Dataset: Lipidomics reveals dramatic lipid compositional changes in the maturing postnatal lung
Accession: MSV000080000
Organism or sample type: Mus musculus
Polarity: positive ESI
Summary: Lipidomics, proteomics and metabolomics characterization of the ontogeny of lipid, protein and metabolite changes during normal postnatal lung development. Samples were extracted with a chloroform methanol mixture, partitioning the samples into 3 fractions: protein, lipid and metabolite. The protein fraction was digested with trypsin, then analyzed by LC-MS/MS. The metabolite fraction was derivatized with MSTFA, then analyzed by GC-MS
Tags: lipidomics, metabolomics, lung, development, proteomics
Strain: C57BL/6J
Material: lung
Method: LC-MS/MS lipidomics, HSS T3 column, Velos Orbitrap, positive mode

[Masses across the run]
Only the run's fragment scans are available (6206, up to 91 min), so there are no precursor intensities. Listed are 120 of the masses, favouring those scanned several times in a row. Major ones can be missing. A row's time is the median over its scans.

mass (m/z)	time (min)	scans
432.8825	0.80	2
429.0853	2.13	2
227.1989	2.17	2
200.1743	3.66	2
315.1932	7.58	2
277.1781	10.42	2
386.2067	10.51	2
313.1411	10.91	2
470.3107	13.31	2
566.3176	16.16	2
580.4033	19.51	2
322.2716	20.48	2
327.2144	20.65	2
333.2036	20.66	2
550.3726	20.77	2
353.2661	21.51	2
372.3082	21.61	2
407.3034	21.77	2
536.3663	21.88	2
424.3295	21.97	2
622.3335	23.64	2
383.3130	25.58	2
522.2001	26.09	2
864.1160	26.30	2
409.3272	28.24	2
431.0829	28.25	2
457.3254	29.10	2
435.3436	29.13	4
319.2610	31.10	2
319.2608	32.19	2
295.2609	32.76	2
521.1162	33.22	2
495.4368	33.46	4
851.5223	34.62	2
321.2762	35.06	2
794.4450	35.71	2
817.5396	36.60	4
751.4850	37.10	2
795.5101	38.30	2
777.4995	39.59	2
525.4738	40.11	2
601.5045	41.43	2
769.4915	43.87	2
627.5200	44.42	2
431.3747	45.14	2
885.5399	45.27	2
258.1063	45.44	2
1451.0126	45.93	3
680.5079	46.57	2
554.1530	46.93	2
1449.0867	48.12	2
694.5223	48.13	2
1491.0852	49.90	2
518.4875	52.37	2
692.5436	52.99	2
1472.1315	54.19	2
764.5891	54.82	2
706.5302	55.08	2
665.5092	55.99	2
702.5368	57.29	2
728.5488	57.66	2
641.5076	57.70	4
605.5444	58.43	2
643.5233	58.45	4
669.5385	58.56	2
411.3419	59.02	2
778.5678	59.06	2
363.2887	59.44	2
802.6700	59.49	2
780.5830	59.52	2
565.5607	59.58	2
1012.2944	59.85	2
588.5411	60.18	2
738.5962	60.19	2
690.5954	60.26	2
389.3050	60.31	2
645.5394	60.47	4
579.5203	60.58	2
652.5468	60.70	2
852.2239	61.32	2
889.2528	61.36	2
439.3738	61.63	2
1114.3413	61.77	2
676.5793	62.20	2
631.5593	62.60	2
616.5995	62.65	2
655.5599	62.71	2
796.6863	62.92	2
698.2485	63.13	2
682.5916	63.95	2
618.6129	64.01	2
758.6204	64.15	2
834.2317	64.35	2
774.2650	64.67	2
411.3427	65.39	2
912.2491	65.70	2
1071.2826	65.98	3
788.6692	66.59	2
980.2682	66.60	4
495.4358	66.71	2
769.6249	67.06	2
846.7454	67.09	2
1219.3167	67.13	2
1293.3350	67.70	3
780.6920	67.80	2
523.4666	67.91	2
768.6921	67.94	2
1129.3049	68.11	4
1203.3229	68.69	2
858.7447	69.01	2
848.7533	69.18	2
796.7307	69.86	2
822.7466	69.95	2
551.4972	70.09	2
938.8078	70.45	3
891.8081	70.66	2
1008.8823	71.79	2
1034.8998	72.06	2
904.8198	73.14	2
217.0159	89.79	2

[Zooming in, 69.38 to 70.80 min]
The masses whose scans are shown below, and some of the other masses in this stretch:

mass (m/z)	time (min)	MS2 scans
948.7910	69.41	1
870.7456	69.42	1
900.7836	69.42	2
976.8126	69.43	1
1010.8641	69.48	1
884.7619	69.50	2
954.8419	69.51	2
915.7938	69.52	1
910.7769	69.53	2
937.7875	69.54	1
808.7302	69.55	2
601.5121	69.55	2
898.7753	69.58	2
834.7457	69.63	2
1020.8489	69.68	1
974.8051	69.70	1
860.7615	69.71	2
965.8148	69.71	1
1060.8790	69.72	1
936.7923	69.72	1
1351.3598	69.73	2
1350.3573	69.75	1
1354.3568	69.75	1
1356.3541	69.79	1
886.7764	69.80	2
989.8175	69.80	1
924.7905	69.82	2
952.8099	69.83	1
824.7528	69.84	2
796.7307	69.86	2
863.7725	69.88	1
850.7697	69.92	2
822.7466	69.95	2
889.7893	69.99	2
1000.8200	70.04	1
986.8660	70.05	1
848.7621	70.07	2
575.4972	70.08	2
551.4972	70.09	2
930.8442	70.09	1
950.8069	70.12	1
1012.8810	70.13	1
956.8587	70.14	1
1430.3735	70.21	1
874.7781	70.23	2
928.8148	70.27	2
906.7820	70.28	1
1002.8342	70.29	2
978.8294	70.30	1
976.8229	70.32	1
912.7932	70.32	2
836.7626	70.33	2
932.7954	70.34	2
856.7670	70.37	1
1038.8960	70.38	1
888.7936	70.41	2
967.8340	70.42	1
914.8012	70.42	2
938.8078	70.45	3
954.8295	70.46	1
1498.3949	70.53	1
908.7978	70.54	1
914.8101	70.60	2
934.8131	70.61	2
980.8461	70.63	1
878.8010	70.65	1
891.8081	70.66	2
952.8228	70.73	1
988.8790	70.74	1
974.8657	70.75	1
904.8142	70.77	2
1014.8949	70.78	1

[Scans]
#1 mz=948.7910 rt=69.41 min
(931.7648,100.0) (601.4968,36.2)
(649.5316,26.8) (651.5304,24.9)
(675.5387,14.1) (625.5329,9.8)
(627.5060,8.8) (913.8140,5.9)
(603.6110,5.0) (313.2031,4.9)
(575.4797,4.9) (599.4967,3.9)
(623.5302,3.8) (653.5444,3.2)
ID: Level 3: TG 58:8 | C61H102O6 | [M+NH4]+. Sum composition; the individual chains are not resolved.

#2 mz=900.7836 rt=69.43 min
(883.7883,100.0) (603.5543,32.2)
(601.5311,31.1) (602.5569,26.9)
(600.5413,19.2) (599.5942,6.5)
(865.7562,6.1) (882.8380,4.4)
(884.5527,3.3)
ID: Tentative composition C57H104NO6+. What was isolated is the M+2 isotope of that ion.

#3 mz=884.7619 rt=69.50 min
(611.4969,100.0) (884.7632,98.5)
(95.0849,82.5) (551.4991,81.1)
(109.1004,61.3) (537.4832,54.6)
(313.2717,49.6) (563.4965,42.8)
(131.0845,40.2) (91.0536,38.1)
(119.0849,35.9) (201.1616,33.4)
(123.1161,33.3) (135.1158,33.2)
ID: Fragment formulas: 611.4969 C40H67O4+, 551.4991 C35H67O4+, 109.1004 C8H13+, 95.0849 C7H11+. triacylglycerol; TG 53:5; C56H98O6; [M+NH4]+.

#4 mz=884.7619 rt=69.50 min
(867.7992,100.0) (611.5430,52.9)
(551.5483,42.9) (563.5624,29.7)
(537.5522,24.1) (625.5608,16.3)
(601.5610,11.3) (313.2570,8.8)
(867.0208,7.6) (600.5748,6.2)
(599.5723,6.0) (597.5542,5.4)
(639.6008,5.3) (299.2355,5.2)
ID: Peaks explained: 639.6008 C44H79O2+, 599.5723 C41H75O2+, 597.5542 C41H73O2+. Tentative composition C56H102NO6+.

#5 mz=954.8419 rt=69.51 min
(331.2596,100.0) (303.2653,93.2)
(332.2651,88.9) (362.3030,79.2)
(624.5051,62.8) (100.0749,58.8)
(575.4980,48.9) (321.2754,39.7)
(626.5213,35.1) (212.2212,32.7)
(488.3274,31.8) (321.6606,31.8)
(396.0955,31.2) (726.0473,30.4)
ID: Fragment formulas: 362.3030 C23H40NO2+, 331.2596 C22H35O2+, 303.2653 C21H35O+. Tentative composition C61H112NO6+. Class: Glycerolipids.

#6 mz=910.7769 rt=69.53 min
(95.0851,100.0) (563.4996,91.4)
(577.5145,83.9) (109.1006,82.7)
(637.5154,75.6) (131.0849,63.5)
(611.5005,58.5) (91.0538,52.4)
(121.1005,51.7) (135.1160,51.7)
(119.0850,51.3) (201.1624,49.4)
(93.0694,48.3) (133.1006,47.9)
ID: Fragment formulas: 577.5145 C37H69O4+, 563.4996 C36H67O4+, 95.0851 C7H11+. triacylglycerol; TG 55:6; C58H100O6; [M+NH4]+. Sum composition; the individual chains are not resolved.

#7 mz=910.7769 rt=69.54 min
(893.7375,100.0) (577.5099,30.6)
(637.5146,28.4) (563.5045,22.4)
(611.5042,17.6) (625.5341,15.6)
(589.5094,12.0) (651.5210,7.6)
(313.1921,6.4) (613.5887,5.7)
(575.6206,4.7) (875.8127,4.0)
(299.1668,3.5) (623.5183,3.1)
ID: The ion is C58H104NO6+.

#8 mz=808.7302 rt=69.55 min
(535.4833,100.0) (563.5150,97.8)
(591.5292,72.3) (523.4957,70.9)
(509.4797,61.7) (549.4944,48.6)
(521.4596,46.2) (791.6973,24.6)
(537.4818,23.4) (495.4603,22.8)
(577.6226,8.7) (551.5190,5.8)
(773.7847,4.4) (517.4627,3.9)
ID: Assigned ions: 591.5292 C38H71O4+, 537.4818 C34H65O4+. Tentative composition C50H98NO6+.

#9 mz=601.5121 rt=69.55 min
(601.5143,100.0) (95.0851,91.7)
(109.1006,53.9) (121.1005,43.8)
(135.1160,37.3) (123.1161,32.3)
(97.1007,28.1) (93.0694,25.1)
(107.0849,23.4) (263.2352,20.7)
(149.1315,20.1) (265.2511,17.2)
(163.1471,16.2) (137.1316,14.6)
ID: Ion C39H69O4+, likely [M+H-H2O]+ of C39H70O5; structure open.

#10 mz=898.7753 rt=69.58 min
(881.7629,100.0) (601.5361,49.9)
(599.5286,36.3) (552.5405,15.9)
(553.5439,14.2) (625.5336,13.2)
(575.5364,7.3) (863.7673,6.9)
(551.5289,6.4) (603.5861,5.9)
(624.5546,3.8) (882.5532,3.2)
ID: Peaks explained: 625.5336 C38H73O6+, 603.5861 C44H75+, 601.5361 C36H73O6+, 575.5364 C38H71O3+. Tentative composition C57H104NO6+.

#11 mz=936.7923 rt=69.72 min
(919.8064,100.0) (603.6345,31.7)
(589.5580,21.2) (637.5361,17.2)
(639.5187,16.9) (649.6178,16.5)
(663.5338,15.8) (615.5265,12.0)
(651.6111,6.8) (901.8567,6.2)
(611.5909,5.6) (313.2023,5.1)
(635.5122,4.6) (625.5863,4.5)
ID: Tentative composition C60H106NO6+.

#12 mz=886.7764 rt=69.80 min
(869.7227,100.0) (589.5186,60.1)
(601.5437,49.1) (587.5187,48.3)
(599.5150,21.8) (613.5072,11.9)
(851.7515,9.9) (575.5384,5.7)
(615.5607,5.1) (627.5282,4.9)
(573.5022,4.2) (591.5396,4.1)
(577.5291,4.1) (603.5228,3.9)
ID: The ion is C56H104NO6+. This scan alone may not settle the call.

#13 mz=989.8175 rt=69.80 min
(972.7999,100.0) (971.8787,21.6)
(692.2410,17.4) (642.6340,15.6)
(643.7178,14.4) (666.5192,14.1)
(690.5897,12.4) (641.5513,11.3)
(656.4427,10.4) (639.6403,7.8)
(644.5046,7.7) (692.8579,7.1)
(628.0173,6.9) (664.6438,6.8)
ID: Tentative composition C56H114N2O9P+.

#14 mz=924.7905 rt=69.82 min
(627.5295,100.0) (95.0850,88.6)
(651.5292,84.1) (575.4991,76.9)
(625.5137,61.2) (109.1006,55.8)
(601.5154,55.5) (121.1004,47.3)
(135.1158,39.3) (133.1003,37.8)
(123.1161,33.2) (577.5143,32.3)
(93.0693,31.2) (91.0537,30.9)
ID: Lipid: TG 56:6 (C59H102O6, [M+NH4]+). Sum composition; the individual chains are not resolved.

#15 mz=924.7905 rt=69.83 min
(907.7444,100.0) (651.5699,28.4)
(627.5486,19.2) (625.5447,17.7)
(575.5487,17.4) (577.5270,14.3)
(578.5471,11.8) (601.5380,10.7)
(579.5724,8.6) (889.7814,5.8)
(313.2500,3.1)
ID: Tentative composition C59H106NO6+. This scan alone may not settle the call.

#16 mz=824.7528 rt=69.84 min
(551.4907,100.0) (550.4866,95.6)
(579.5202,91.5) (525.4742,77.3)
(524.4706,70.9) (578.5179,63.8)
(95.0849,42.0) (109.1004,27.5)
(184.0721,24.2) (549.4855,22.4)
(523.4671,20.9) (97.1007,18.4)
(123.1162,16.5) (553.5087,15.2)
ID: Small ions: 123.1162 C9H15+, 109.1004 C8H13+, 97.1007 C7H13+, 95.0849 C7H11+. No formula scored well. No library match.

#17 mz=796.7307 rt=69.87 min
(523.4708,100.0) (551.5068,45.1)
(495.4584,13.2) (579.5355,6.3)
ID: Ion C49H98NO6+, likely [M+NH4]+ of C49H94O6; structure open. Class: Glycerolipids.

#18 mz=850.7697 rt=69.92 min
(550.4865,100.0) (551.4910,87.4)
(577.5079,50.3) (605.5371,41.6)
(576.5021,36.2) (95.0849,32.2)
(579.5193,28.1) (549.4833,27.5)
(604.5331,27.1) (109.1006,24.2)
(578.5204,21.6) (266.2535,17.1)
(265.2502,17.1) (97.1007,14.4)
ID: Tentative composition C53H102NO6+. What was isolated is the M+2 isotope of that ion.

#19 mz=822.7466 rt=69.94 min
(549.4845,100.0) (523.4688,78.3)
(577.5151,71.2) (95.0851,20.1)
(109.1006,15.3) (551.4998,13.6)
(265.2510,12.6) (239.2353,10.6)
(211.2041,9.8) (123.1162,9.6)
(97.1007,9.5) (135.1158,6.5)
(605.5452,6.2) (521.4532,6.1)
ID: Level 3: TG 48:1 | C51H96O6 | [M+NH4]+.

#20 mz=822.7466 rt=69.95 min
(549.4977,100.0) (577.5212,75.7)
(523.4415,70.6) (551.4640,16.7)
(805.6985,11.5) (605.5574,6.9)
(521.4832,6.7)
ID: The ion is C51H100NO6+. This scan alone may not settle the call.

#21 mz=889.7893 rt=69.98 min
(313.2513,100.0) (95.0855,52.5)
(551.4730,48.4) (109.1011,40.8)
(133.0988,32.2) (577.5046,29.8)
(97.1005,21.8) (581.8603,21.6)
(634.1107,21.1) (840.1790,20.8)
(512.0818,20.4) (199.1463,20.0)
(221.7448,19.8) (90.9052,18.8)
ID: Tentative composition C55H105N2O6+. Another ion of the same compound would help confirm this.

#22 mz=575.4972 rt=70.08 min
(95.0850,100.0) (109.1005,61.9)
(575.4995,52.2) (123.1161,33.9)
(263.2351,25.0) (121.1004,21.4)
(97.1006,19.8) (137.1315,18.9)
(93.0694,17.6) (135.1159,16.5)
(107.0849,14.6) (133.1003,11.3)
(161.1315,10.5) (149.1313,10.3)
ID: Assigned ions: 123.1161 C9H15+, 109.1005 C8H13+, 95.0850 C7H11+. Ion C37H67O4+, likely [M+H-H2O]+ of C37H68O5; structure open.

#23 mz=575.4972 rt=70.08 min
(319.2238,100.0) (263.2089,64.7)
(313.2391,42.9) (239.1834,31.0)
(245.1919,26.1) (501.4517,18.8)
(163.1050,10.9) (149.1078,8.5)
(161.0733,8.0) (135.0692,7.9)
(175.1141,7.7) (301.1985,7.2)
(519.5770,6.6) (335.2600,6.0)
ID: The ion is C37H67O4+. This scan alone may not settle the call.

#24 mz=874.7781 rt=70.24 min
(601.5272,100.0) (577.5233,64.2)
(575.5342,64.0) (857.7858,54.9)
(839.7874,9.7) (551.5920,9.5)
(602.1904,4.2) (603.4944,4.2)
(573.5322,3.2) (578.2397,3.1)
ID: Fragment formulas: 603.4944 C38H67O5+, 575.5342 C38H71O3+. Tentative composition C55H104NO6+.

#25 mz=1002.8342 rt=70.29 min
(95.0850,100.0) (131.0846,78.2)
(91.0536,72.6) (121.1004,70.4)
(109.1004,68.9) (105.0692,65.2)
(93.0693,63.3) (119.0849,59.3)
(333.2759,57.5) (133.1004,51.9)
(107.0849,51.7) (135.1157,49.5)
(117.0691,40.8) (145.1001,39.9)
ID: Assigned ions: 131.0846 C10H11+, 95.0850 C7H11+. triacylglycerol; TG 62:9; C65H108O6; [M+NH4]+. Only the total of carbons and double bonds is known.

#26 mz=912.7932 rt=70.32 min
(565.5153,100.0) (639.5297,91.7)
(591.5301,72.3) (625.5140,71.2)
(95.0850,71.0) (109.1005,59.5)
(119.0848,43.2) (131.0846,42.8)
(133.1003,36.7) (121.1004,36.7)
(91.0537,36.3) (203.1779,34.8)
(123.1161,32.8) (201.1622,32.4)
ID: triacylglycerol; TG 55:5; C58H102O6; [M+NH4]+.

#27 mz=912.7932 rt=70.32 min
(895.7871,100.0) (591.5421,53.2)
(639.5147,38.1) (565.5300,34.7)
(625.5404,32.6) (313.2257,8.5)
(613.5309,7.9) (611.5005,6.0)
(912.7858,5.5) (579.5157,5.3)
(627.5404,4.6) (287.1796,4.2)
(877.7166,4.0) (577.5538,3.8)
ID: Tentative composition C58H106NO6+.

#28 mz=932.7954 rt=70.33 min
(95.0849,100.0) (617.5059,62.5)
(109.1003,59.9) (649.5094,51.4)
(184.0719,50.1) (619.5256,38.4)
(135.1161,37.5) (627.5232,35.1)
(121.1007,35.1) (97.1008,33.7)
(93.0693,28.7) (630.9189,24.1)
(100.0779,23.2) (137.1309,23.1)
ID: Small ions: 135.1161 C10H15+, 121.1007 C9H13+, 109.1003 C8H13+, 97.1008 C7H13+, 95.0849 C7H11+. No formula scored well. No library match.

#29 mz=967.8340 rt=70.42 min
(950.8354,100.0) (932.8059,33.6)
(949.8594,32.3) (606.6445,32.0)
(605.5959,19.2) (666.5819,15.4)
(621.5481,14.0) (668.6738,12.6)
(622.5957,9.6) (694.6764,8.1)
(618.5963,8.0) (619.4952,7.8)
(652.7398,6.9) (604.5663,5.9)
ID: The ion is C61H111N2O6+. Another ion of the same compound would help confirm this.

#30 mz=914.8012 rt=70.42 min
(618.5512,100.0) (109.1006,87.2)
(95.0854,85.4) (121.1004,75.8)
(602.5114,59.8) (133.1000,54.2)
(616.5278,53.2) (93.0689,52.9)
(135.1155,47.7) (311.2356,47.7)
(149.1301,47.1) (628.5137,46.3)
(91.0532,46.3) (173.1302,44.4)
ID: Tentative composition C58H106NO6+. What was isolated is the M+2 isotope of that ion.

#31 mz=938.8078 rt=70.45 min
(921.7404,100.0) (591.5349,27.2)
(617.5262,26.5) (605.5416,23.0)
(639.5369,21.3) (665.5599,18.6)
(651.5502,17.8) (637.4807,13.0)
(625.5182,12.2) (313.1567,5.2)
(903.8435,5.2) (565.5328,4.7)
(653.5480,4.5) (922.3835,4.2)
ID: Assigned product ions: 653.5480 C43H73O4+, 651.5502 C40H75O6+, 625.5182 C41H69O4+, 565.5328 C40H69O+, 313.1567 C23H21O+. The ion is C60H108NO6+. Much of the strong signal is not assigned to this ion.

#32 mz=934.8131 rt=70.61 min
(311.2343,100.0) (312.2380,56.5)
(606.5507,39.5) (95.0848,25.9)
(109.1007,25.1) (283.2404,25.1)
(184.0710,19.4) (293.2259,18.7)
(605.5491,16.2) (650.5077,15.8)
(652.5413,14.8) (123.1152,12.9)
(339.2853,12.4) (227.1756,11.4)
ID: Tentative composition C61H108NO5+. This scan alone may not settle the call.

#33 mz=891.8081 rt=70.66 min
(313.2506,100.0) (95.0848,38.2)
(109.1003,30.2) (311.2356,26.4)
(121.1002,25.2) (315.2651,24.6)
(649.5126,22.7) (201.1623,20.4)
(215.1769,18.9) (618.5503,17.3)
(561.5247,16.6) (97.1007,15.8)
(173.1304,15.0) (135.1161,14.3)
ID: Tentative composition C60H107O4+.

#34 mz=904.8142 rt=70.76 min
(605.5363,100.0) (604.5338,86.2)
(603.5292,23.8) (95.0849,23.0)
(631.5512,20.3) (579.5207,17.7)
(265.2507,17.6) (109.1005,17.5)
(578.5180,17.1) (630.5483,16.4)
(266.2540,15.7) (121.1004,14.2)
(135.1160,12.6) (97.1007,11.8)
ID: Tentative composition C57H108NO6+. What was isolated is the M+2 isotope of that ion.

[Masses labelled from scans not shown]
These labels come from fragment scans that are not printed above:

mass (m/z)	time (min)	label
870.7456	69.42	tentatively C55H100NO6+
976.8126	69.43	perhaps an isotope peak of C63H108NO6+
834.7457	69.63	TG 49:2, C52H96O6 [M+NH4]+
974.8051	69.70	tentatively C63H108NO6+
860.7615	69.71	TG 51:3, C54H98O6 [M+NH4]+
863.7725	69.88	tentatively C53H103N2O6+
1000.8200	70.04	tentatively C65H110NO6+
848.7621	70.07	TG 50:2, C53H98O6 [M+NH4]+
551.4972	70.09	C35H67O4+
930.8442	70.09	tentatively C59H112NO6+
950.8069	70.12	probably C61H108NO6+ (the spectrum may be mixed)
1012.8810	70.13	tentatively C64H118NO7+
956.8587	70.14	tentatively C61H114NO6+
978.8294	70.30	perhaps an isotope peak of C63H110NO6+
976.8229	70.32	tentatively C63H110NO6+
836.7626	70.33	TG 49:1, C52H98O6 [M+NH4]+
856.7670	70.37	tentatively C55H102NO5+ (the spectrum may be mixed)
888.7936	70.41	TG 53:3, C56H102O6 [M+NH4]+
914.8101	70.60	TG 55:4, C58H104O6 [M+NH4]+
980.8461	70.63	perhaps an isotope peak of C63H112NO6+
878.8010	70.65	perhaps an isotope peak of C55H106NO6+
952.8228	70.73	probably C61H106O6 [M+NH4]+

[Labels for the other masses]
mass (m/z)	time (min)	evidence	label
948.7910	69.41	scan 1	TG 58:8, C61H102O6 [M+NH4]+
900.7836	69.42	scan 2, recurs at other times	perhaps an isotope peak of C57H104NO6+ (perhaps background, or a peak's tail)
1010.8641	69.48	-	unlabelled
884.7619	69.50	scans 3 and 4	TG 53:5, C56H98O6 [M+NH4]+
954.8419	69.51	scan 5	tentatively C61H112NO6+
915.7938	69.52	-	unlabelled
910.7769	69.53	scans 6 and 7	TG 55:6, C58H100O6 [M+NH4]+
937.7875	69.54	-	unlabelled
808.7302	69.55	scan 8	tentatively C50H98NO6+
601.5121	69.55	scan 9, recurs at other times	probably C39H70O5 [M+H-H2O]+ (perhaps background, or a peak's tail)
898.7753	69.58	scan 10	tentatively C57H104NO6+
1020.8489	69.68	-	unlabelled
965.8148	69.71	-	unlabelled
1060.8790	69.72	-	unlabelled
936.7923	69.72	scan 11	tentatively C60H106NO6+
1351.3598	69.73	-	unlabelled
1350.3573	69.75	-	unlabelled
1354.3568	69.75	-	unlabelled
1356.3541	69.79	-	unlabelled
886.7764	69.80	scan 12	probably C56H104NO6+
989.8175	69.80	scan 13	tentatively C56H114N2O9P+
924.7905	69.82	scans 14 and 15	TG 56:6, C59H102O6 [M+NH4]+
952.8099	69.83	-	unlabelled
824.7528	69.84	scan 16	unlabelled
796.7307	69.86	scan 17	probably C49H94O6 [M+NH4]+
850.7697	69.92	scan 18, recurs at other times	perhaps an isotope peak of C53H102NO6+ (perhaps background, or a peak's tail)
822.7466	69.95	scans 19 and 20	TG 48:1, C51H96O6 [M+NH4]+
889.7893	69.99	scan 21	tentatively C55H105N2O6+
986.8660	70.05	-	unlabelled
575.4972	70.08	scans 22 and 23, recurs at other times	probably C37H68O5 [M+H-H2O]+ (perhaps background, or a peak's tail)
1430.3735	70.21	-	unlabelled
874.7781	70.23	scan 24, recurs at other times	tentatively C55H104NO6+ (perhaps background, or a peak's tail)
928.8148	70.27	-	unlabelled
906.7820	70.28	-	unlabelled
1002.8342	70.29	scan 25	TG 62:9, C65H108O6 [M+NH4]+
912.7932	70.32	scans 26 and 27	TG 55:5, C58H102O6 [M+NH4]+
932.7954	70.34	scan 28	unlabelled
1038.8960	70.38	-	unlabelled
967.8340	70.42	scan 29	probably C61H111N2O6+
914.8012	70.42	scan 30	perhaps an isotope peak of C58H106NO6+
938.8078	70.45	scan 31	probably C60H108NO6+ (the spectrum may be mixed)
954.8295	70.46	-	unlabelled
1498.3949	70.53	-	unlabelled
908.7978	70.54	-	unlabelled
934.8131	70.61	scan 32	tentatively C61H108NO5+
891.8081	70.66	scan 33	tentatively C60H107O4+
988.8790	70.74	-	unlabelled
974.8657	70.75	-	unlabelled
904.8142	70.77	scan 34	perhaps an isotope peak of C57H108NO6+
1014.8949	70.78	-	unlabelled